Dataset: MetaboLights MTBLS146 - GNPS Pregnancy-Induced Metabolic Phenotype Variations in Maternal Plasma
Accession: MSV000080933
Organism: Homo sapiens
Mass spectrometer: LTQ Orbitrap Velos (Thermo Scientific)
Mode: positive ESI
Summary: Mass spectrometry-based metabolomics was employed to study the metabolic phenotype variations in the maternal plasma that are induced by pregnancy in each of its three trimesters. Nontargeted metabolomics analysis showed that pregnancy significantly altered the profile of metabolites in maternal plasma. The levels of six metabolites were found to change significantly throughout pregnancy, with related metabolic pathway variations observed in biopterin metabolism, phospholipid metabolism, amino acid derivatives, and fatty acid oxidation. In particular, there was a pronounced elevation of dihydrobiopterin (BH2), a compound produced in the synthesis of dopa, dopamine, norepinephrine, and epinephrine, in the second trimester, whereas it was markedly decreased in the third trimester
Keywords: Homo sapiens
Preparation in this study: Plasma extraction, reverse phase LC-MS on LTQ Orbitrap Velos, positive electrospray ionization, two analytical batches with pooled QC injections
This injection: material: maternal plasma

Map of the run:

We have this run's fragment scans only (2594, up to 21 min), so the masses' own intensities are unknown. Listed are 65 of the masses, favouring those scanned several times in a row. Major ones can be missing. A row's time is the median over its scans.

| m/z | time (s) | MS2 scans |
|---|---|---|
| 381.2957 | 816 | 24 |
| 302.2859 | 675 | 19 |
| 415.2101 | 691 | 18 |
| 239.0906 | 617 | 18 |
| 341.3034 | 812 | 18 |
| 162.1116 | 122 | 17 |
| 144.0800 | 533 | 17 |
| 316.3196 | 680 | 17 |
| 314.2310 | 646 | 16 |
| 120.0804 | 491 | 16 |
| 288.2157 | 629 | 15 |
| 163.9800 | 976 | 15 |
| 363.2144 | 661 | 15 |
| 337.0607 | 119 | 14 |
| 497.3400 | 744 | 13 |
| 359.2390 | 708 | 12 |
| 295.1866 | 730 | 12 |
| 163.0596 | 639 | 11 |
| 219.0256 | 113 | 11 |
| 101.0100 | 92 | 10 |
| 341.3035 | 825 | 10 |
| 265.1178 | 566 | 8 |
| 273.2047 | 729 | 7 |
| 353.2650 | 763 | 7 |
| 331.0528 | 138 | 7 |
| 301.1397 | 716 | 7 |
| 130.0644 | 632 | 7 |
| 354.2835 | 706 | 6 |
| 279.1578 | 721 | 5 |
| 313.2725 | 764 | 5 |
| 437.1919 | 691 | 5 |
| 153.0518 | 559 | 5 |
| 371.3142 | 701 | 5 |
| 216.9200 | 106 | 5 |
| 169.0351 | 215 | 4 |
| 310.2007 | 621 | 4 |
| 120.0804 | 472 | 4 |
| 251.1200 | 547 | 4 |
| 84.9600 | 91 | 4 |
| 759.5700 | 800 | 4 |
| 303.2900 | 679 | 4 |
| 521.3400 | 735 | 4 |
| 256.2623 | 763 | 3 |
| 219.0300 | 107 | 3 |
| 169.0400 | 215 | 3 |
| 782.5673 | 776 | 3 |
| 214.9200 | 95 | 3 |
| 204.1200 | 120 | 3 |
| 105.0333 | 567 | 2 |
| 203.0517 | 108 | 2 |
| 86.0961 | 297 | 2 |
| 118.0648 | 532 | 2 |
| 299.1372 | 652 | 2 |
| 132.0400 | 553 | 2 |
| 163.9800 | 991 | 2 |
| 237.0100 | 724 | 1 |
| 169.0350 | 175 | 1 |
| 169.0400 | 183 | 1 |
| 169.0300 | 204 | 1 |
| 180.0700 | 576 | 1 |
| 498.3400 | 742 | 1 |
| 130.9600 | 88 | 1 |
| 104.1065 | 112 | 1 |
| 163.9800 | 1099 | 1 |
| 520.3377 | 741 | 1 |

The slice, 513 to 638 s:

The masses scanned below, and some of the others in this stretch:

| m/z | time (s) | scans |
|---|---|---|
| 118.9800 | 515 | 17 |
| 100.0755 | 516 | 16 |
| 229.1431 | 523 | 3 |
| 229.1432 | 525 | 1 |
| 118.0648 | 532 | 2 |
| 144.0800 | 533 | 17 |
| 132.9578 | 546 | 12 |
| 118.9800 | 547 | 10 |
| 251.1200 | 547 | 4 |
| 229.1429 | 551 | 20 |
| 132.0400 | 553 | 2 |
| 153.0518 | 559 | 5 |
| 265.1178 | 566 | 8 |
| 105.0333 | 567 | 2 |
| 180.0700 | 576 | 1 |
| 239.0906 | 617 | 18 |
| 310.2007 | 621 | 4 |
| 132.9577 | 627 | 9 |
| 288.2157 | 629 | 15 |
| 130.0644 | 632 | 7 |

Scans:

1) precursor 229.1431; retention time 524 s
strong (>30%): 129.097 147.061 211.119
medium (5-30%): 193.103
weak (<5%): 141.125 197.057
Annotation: The ion is C12H21O4+. This scan alone may not settle the call. Some main peaks are unassigned, so the spectrum may be mixed.

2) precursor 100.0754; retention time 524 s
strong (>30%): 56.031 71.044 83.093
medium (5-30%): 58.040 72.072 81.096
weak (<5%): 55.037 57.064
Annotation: Ion formula probably C5H10NO+. This scan alone may not settle the call. Some main peaks are unassigned, so the spectrum may be mixed.

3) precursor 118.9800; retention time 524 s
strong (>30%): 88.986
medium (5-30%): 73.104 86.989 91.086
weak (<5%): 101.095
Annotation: Likely inorganic or metal-containing ion. This scan alone may not settle the call.

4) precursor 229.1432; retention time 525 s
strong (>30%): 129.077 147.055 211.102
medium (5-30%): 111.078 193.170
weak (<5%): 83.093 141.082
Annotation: Ion formula probably C12H21O4+. This scan alone may not settle the call. Some main peaks are unassigned, so the spectrum may be mixed.

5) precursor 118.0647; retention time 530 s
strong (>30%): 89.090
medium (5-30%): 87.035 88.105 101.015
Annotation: Ion formula probably C8H8N+. This scan alone may not settle the call. Some main peaks are unassigned, so the spectrum may be mixed.

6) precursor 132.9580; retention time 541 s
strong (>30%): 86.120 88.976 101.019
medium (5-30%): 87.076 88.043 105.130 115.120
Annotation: Likely inorganic or metal-containing ion. This scan alone may not settle the call.

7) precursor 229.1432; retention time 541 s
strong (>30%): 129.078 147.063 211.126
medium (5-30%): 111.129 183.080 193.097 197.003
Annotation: Ion formula probably C12H21O4+. This scan alone may not settle the call. Some main peaks are unassigned, so the spectrum may be mixed.

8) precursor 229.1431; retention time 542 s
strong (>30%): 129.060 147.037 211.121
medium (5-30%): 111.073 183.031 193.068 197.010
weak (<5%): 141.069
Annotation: Ion formula probably C12H21O4+. This scan alone may not settle the call. Some main peaks are unassigned, so the spectrum may be mixed.

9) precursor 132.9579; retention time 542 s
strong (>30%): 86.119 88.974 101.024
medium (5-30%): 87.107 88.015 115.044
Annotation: Likely inorganic or metal-containing ion. This scan alone may not settle the call.

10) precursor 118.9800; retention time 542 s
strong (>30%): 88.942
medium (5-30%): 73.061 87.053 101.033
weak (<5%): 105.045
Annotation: Likely inorganic or metal-containing ion. This scan alone may not settle the call.

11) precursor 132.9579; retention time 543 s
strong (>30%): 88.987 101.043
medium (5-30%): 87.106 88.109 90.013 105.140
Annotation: Likely inorganic or metal-containing ion. This scan alone may not settle the call.

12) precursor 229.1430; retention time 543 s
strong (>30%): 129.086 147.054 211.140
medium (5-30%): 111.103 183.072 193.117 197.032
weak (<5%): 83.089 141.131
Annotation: C12H21O4+; most likely C12H20O4 as [M+H]+. No structure assigned. Some main peaks are unassigned, so the spectrum may be mixed.

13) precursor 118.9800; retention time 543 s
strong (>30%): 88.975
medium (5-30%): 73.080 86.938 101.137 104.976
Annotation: Likely inorganic or metal-containing ion. This scan alone may not settle the call.

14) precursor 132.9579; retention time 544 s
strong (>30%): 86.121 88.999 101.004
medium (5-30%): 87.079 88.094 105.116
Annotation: Likely inorganic or metal-containing ion. This scan alone may not settle the call.

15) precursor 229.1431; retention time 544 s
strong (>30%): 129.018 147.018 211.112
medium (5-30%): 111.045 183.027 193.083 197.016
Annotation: The ion is C12H21O4+. This scan alone may not settle the call. Some main peaks are unassigned, so the spectrum may be mixed.

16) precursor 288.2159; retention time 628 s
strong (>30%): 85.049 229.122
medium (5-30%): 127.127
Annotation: Ion formula probably C15H30NO4+. This scan alone may not settle the call. Some main peaks are unassigned, so the spectrum may be mixed.

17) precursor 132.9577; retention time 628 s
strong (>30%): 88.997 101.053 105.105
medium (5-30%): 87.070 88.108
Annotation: Likely inorganic or metal-containing ion. This scan alone may not settle the call.

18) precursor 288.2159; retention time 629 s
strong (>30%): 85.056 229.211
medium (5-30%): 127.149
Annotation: Ion formula probably C15H30NO4+. This scan alone may not settle the call. Some main peaks are unassigned, so the spectrum may be mixed.

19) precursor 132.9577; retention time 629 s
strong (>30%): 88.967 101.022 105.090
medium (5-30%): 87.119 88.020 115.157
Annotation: Likely inorganic or metal-containing ion. This scan alone may not settle the call.

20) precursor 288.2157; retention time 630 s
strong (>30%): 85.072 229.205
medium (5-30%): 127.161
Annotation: The ion is C15H30NO4+. This scan alone may not settle the call.

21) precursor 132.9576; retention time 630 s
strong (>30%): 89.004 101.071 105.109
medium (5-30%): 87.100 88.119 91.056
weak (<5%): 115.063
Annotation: Likely inorganic or metal-containing ion. This scan alone may not settle the call.

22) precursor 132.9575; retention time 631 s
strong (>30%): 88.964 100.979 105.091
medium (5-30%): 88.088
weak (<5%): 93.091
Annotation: Likely inorganic or metal-containing ion.

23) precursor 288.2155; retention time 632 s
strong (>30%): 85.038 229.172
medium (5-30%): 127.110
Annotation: Ion formula probably C15H30NO4+. This scan alone may not settle the call. Some main peaks are unassigned, so the spectrum may be mixed.

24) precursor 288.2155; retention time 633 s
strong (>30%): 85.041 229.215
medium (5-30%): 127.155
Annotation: Ion formula probably C15H30NO4+. This scan alone may not settle the call.
Fragment ions: m/z 229.215 C14H29O2+ (CHNO2 lost)

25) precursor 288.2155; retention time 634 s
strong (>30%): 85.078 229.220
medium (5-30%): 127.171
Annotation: The ion is C15H30NO4+. This scan alone may not settle the call. Some main peaks are unassigned, so the spectrum may be mixed.

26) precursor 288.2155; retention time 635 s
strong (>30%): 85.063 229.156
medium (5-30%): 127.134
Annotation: Ion formula probably C15H30NO4+. This scan alone may not settle the call. Some main peaks are unassigned, so the spectrum may be mixed.

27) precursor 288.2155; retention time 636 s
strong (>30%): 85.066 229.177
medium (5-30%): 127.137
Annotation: Ion formula probably C15H30NO4+. This scan alone may not settle the call. Some main peaks are unassigned, so the spectrum may be mixed.

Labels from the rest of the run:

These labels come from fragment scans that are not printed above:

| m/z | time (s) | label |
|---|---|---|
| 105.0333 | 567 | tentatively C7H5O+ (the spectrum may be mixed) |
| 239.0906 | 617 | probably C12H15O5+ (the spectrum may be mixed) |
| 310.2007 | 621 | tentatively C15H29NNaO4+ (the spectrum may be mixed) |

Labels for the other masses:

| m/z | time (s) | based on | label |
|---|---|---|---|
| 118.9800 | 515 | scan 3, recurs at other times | probably an inorganic or metal-containing ion (perhaps background, or a peak's tail) |
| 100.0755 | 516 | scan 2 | tentatively C5H10NO+ (the spectrum may be mixed) |
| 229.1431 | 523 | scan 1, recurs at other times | probably C12H21O4+ (the spectrum may be mixed) (perhaps background, or a peak's tail) |
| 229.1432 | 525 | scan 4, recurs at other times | tentatively C12H21O4+ (the spectrum may be mixed) (perhaps background, or a peak's tail) |
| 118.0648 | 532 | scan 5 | tentatively C8H8N+ (the spectrum may be mixed) |
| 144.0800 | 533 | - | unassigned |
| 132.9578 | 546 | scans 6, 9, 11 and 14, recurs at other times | probably an inorganic or metal-containing ion (perhaps background, or a peak's tail) |
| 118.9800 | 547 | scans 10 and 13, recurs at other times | probably an inorganic or metal-containing ion (perhaps background, or a peak's tail) |
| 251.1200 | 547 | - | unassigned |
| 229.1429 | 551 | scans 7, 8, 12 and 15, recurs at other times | probably C12H20O4 [M+H]+ (the spectrum may be mixed) (perhaps background, or a peak's tail) |
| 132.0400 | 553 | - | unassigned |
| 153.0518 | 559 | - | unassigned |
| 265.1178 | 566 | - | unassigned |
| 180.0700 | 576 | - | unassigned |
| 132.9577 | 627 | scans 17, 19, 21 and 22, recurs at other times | probably an inorganic or metal-containing ion (perhaps background, or a peak's tail) |
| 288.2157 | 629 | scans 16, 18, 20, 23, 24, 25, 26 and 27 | tentatively C15H30NO4+ (the spectrum may be mixed) |
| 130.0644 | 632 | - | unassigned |